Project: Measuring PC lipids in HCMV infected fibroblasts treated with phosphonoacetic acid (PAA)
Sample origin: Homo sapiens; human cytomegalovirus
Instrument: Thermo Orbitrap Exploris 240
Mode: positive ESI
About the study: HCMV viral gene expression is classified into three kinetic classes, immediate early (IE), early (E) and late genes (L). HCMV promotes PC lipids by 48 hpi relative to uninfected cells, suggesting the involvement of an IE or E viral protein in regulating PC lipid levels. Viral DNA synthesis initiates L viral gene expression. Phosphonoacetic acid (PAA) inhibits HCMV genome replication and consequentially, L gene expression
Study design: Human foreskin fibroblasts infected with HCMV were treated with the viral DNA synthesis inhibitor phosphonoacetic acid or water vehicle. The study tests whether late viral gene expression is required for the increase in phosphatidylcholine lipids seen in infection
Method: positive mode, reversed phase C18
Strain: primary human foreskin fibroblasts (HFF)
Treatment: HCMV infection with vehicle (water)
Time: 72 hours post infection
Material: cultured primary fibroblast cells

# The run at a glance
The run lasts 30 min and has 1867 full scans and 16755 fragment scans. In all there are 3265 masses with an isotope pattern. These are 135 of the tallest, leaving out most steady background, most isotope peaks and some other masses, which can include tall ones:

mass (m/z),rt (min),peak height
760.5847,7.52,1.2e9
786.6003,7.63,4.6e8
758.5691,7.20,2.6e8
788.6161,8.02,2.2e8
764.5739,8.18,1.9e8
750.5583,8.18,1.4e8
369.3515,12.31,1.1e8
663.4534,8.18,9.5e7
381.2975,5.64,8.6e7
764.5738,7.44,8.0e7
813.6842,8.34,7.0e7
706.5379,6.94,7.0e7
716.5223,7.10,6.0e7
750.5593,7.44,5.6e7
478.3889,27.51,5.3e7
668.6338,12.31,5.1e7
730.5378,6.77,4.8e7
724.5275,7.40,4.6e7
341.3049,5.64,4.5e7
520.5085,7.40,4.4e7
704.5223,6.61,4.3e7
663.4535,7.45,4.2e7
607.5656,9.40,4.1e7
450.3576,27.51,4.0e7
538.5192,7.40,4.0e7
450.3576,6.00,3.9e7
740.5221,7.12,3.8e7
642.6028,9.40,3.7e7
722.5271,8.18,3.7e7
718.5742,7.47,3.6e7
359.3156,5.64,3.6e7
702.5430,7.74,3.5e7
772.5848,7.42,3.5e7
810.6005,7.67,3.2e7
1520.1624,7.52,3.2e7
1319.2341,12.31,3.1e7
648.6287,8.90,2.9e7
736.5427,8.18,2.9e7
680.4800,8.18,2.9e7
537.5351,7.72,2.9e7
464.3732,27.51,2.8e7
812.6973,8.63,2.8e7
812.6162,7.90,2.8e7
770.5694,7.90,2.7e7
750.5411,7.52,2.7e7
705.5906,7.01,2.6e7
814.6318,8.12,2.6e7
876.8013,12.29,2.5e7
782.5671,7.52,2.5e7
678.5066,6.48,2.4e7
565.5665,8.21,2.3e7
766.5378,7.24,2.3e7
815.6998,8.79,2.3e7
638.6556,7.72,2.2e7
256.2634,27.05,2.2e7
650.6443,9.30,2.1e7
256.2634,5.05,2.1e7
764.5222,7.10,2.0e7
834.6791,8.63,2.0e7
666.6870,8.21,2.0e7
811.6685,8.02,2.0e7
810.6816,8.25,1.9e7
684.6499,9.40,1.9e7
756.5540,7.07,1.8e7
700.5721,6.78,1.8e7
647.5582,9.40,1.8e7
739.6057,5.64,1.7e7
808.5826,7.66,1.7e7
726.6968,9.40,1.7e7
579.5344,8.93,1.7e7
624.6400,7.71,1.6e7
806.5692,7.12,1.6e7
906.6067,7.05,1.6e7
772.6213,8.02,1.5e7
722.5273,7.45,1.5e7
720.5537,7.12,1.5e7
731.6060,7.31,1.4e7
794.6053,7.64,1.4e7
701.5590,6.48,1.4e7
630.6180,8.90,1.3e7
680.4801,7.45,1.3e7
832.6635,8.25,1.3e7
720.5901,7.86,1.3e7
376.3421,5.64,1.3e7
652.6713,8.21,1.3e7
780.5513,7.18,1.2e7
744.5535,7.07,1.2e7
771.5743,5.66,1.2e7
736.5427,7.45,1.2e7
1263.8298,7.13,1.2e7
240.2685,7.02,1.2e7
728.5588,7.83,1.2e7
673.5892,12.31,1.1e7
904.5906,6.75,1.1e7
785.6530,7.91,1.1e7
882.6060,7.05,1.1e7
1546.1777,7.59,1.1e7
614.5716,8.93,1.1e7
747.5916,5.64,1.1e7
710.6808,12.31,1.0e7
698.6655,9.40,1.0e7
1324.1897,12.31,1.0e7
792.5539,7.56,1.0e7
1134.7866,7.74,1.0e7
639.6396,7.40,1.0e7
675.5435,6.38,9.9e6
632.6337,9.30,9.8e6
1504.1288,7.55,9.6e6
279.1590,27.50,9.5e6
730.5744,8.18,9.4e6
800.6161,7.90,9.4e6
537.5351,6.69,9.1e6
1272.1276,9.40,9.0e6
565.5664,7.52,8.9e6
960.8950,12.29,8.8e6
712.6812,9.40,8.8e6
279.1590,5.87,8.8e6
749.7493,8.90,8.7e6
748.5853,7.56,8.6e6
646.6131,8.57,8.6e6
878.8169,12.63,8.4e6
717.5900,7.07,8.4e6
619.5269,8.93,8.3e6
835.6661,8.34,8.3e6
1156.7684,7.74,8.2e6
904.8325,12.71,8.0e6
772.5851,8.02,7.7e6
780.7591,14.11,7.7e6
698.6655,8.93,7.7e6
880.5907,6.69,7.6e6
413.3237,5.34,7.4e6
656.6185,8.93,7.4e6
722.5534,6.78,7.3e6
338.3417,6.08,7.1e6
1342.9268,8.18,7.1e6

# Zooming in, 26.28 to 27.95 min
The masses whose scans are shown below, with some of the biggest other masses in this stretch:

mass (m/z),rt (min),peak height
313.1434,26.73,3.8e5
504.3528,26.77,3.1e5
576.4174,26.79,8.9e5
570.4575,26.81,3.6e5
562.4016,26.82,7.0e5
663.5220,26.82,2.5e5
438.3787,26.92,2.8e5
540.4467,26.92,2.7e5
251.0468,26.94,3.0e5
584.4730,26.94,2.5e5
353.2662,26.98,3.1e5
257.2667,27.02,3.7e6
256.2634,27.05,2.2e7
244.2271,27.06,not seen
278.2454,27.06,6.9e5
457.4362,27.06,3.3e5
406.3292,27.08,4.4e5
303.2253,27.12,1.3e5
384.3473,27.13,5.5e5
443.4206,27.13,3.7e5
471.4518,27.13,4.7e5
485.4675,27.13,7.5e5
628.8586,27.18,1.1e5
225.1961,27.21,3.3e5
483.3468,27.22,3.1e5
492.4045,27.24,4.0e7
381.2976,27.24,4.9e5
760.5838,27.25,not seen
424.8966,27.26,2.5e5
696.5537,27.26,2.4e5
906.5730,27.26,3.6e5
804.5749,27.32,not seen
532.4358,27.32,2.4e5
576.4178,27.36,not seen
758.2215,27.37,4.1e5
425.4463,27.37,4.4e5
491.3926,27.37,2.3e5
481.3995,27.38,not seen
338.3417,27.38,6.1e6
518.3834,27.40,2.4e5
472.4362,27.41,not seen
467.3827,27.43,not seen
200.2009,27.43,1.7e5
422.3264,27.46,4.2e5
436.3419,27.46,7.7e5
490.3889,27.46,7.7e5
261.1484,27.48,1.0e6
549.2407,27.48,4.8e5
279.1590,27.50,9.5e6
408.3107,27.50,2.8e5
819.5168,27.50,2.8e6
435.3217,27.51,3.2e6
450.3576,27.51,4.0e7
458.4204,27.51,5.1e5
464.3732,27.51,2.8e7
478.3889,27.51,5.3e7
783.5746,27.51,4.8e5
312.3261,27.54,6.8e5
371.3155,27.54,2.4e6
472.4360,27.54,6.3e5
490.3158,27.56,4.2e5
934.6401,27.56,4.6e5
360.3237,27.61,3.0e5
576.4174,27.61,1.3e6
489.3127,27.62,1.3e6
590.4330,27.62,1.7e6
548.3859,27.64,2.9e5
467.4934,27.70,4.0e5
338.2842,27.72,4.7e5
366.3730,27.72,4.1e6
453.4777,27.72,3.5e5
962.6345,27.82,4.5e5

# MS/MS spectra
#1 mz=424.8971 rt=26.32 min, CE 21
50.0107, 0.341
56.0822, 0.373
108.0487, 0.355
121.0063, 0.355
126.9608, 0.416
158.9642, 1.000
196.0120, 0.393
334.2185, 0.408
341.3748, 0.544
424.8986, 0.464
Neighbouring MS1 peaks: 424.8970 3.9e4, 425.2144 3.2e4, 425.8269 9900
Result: Reads as inorganic or metal-containing ion. A better scan would help confirm this. (p = 0.78)

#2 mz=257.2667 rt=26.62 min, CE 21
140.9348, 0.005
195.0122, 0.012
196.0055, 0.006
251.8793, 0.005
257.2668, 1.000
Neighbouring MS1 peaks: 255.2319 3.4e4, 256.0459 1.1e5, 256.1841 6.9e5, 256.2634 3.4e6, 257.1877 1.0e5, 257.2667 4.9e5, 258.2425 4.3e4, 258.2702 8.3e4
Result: Tentative composition C16H34NO+. What was isolated is the M+1 isotope of that ion.

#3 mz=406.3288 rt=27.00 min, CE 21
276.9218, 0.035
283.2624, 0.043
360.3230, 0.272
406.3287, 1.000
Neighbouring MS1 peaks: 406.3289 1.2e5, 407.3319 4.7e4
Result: Tentative composition C23H45NNaO3+. (p = 0.54).
Annotated peaks: m/z 283.2624 C18H35O2+ loss of C5H10NNaO | m/z 360.3230 C22H43NNaO+ loss of CH2O2 | m/z 406.3287 precursor

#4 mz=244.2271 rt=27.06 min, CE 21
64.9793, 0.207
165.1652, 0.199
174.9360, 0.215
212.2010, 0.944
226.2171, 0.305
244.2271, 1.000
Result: Ion C14H30NO2+, likely [M+H]+ of C14H29NO2; structure open. (p = 0.84).
Annotated peaks: m/z 212.2010 C13H26NO+ loss of CH4O | m/z 226.2171 C14H28NO+ loss of H2O | m/z 244.2271 precursor

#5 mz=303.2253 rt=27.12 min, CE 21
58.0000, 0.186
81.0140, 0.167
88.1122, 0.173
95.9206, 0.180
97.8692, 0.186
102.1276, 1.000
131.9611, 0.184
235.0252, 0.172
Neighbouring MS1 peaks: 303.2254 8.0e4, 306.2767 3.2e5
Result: Unassigned.

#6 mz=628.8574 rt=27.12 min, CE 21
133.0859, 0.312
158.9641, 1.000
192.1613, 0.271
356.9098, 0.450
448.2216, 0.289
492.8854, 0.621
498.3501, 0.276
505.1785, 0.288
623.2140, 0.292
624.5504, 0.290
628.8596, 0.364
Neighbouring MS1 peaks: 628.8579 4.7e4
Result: Reads as inorganic or metal-containing ion. A better scan would help confirm this. (p = 0.78)

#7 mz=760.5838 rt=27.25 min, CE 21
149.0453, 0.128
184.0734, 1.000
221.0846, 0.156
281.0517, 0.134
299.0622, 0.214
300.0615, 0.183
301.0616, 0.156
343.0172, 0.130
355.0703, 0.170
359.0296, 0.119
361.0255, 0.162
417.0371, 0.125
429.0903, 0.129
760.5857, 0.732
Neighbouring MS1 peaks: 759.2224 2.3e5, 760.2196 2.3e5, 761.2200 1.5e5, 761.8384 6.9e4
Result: Fragments are those of a phosphatidylcholine. Mass fits PC 34:1, C42H82NO8P, as [M+H]+.
Annotated peaks: m/z 149.0453 C5H9O5+ | m/z 184.0734 C5H15NO4P+ | m/z 760.5857 precursor

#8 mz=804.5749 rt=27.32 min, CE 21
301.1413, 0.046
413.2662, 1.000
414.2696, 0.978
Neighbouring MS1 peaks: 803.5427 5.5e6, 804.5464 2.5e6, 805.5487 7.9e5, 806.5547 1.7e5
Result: Tentative composition C43H83NO10P+. This spectrum alone may not be enough to confirm it. (p = 0.70).
Annotated peaks: m/z 301.1413 C11H26O7P+ | m/z 413.2662 C19H42O7P+

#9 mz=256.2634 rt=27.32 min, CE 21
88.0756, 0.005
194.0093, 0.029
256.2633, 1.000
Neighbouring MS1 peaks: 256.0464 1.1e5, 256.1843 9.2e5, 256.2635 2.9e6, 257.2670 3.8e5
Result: Composition C16H34NO+; not identified further. A better scan would help confirm this.

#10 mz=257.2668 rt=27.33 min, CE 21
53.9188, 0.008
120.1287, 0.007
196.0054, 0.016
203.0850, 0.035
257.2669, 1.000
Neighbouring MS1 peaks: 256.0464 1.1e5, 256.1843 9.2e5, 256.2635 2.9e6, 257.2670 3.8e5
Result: Tentative composition C16H34NO+. What was isolated is the M+1 isotope of that ion.

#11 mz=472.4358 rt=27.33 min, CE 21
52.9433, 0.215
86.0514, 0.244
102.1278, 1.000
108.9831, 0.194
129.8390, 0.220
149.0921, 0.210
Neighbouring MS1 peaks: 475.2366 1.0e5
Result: Tentative composition C28H58NO4+. A better scan would help confirm this. Some main peaks are unassigned, so the spectrum may be mixed.

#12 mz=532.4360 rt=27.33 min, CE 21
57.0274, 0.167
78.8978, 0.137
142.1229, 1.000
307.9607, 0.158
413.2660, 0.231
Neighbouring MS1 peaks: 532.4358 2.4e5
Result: Tentative composition C33H58NO4+. (p = 0.50).
Annotated peaks: m/z 142.1229 C8H16NO+

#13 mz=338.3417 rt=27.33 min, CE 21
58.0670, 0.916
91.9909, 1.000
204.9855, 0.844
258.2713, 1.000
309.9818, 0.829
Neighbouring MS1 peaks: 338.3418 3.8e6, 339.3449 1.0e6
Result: Composition C22H44NO+; not identified further. A better scan would help confirm this. Some main peaks are unassigned, so the spectrum may be mixed.

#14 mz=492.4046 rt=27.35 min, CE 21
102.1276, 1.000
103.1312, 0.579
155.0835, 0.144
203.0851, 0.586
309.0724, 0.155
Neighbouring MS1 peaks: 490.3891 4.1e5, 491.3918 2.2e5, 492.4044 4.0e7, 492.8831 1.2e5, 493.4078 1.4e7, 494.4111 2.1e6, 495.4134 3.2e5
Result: Tentative composition C30H54NO4+. A better scan would help confirm this.

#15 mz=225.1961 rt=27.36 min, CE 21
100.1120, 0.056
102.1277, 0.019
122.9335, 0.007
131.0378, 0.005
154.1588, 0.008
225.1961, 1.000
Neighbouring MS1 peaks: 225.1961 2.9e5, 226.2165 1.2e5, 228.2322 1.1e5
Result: Ion C13H25N2O+, likely [M+H]+ of C13H24N2O; structure open. (p = 0.78).
Annotated peaks: m/z 100.1120 C6H14N+ loss of C7H11NO | m/z 102.1277 C6H16N+ loss of C7H9NO | m/z 154.1588 C10H20N+ loss of C3H5NO | m/z 225.1961 precursor
Possible structures for C13H24N2O [M+H]+ (probability): 36% Dicyclohexylurea, O=C(NC1CCCCC1)NC1CCCCC1 | 64% not listed

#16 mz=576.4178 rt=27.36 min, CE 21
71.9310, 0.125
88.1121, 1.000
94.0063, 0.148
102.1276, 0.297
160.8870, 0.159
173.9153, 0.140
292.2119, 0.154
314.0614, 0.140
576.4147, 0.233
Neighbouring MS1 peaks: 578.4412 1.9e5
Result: No confident match or formula.

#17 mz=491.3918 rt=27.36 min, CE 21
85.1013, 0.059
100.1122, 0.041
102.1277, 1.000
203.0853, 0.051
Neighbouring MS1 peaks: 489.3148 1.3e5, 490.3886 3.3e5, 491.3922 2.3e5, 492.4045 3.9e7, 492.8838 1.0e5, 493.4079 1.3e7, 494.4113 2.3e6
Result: Tentative composition C30H52NO4+. What was isolated is the M+1 isotope of that ion. (p = 0.69)

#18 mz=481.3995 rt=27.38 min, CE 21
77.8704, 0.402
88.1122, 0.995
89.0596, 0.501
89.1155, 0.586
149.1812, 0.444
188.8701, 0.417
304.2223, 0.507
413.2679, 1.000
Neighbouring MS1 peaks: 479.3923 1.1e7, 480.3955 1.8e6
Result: Tentative composition C28H53N2O4+. Another ion of the same compound would help confirm this. Some main peaks are unassigned, so the spectrum may be mixed.

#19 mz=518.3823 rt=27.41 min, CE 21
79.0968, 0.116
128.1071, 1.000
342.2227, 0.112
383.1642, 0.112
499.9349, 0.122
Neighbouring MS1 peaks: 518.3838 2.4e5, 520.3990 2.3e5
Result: Tentative composition C31H52NO5+. A better scan would help confirm this. (p = 0.82).
Annotated peaks: m/z 128.1071 C7H14NO+

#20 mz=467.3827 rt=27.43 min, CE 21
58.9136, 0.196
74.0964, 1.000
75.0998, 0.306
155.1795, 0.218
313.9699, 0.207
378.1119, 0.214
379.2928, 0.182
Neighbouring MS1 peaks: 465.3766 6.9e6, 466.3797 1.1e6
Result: No annotation.

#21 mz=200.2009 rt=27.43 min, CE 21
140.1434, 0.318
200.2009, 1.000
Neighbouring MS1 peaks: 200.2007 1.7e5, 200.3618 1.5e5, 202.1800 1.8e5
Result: Composition C12H26NO+; not identified further. (p = 1.00).
Annotated peaks: m/z 140.1434 C9H18N+ loss of C3H8O | m/z 200.2009 precursor

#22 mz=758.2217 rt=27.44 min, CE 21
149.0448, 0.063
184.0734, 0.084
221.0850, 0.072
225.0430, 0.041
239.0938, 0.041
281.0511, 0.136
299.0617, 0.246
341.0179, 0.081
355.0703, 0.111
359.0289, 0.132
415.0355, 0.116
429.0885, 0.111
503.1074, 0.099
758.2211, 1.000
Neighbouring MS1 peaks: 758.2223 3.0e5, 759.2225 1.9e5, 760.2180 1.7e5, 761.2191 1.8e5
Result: Unknown.

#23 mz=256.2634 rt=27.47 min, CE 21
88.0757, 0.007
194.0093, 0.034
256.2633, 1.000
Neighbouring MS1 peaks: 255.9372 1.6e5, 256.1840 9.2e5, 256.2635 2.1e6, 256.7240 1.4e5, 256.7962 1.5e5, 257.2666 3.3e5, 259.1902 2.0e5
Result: Composition C16H34NO+; not identified further. May be an in-source fragment.

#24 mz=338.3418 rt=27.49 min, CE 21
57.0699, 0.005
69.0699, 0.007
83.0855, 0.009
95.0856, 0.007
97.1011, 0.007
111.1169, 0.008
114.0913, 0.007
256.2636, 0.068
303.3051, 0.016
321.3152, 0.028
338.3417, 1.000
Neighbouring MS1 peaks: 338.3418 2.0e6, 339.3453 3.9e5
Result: Ion C22H44NO+, likely [M+H]+ of C22H43NO; structure open. (p = 0.73).
Annotated peaks: m/z 57.0699 C4H9+ | m/z 69.0699 C5H9+ | m/z 83.0855 C6H11+ | m/z 95.0856 C7H11+ | m/z 97.1011 C7H13+ | m/z 111.1169 C8H15+ | m/z 114.0913 C6H12NO+ | m/z 256.2636 C16H34NO+ loss of C6H10 | m/z 303.3051 C22H39+ loss of H2O + NH3 | m/z 321.3152 C22H41O+ loss of NH3 | m/z 338.3417 precursor
Possible structures for C22H43NO [M+H]+ (probability): 11% N-cyclohexylhexadecanamide, CCCCCCCCCCCCCCCC(=O)NC1CCCCC1 | 89% not listed

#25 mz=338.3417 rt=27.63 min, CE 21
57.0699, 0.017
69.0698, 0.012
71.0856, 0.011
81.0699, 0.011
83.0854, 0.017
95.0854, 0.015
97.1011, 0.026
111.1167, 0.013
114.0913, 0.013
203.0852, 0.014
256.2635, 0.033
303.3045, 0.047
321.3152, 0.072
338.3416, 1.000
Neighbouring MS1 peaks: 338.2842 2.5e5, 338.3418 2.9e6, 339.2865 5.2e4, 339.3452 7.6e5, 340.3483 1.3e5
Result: Ion C22H44NO+, likely [M+H]+ of C22H43NO; structure open. (p = 0.96). Class: Fatty Acyls.
Annotated peaks: m/z 57.0699 C4H9+ | m/z 69.0698 C5H9+ | m/z 71.0856 C5H11+ | m/z 81.0699 C6H9+ | m/z 83.0854 C6H11+ | m/z 95.0854 C7H11+ | m/z 97.1011 C7H13+ | m/z 111.1167 C8H15+ | m/z 114.0913 C6H12NO+ | m/z 256.2635 C16H34NO+ loss of C6H10 | m/z 303.3045 C22H39+ loss of H2O + NH3 | m/z 321.3152 C22H41O+ loss of NH3 | m/z 338.3416 precursor

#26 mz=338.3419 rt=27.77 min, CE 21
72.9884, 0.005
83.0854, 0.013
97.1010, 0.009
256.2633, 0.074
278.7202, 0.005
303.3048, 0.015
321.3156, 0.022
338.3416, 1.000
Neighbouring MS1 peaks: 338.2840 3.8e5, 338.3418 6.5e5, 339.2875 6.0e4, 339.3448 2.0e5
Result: Composition C22H44NO+; not identified further. (p = 1.00).
Annotated peaks: m/z 83.0854 C6H11+ | m/z 97.1010 C7H13+ | m/z 256.2633 C16H34NO+ loss of C6H10 | m/z 303.3048 C22H39+ loss of H2O + NH3 | m/z 321.3156 C22H41O+ loss of NH3 | m/z 338.3416 precursor

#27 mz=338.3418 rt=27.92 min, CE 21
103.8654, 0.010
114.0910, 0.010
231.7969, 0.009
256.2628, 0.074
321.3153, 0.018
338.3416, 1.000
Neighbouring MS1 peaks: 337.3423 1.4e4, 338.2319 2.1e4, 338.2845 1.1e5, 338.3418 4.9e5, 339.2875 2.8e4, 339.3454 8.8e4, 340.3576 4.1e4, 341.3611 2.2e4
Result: Composition C22H44NO+; not identified further. (p = 0.95).
Annotated peaks: m/z 114.0910 C6H12NO+ | m/z 256.2628 C16H34NO+ loss of C6H10 | m/z 321.3153 C22H41O+ loss of NH3 | m/z 338.3416 precursor
Possible structures for C22H43NO [M+H]+ (probability): 12% N-cyclohexylhexadecanamide, CCCCCCCCCCCCCCCC(=O)NC1CCCCC1 | 88% not listed

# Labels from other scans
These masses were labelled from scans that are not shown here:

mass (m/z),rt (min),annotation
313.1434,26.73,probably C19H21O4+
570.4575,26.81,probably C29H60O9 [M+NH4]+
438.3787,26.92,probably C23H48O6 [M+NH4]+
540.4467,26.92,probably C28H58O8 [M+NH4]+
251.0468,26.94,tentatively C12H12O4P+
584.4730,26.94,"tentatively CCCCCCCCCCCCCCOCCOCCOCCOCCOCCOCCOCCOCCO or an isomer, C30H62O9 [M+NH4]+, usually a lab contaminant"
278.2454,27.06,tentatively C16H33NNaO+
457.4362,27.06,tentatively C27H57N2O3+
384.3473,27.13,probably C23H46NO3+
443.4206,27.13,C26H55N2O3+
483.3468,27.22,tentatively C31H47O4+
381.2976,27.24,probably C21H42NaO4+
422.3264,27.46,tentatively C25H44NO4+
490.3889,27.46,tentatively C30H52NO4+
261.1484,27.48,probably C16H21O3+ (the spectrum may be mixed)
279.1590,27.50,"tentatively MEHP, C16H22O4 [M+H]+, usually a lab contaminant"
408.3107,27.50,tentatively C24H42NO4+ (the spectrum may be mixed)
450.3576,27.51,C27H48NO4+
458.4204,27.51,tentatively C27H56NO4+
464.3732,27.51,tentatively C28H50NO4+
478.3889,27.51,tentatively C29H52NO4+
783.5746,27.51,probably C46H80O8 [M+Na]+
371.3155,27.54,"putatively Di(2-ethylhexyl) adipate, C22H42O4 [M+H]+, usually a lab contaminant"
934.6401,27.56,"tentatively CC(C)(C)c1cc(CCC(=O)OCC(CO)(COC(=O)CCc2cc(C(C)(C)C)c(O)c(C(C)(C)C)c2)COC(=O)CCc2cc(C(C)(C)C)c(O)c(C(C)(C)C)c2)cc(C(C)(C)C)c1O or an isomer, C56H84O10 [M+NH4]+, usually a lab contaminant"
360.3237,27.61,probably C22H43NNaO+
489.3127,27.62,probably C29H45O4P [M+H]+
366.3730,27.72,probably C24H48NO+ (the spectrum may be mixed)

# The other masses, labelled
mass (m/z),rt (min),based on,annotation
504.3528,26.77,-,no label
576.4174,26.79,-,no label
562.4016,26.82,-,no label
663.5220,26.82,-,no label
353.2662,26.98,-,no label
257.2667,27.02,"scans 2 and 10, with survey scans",probably an isotope peak of 256.2634
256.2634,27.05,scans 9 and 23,probably C16H34NO+
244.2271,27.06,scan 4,"probably C14H29NO2 [M+H]+ (not in the survey scan, so doubtful)"
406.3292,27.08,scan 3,tentatively C23H45NNaO3+
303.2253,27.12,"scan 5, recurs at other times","no label (perhaps background, or a peak's tail)"
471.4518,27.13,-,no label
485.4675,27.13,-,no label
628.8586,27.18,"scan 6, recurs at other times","probably an inorganic or metal-containing ion (perhaps background, or a peak's tail)"
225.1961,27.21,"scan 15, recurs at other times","probably C13H24N2O [M+H]+ (perhaps background, or a peak's tail)"
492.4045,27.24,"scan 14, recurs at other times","tentatively C30H54NO4+ (perhaps background, or a peak's tail)"
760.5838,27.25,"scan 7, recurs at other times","PC 34:1, C42H82NO8P [M+H]+ (not in the survey scan, so doubtful) (perhaps background, or a peak's tail)"
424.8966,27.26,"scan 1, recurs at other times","probably an inorganic or metal-containing ion (perhaps background, or a peak's tail)"
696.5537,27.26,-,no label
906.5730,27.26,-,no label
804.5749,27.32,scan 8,"tentatively C43H83NO10P+ (not in the survey scan, so doubtful)"
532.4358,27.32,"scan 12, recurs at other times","tentatively C33H58NO4+ (perhaps background, or a peak's tail)"
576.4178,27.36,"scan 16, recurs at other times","no label (perhaps background, or a peak's tail)"
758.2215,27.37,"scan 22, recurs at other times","no label (perhaps background, or a peak's tail)"
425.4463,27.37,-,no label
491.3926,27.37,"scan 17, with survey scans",probably an isotope peak of 490.3889
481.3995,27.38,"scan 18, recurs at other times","tentatively C28H53N2O4+ (the spectrum may be mixed) (not in the survey scan, so doubtful) (perhaps background, or a peak's tail)"
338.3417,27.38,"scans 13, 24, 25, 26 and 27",probably C22H43NO [M+H]+
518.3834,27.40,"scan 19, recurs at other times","tentatively C31H52NO5+ (perhaps background, or a peak's tail)"
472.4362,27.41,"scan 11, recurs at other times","tentatively C28H58NO4+ (the spectrum may be mixed) (not in the survey scan, so doubtful) (perhaps background, or a peak's tail)"
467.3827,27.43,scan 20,no label
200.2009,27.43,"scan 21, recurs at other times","C12H26NO+ (perhaps background, or a peak's tail)"
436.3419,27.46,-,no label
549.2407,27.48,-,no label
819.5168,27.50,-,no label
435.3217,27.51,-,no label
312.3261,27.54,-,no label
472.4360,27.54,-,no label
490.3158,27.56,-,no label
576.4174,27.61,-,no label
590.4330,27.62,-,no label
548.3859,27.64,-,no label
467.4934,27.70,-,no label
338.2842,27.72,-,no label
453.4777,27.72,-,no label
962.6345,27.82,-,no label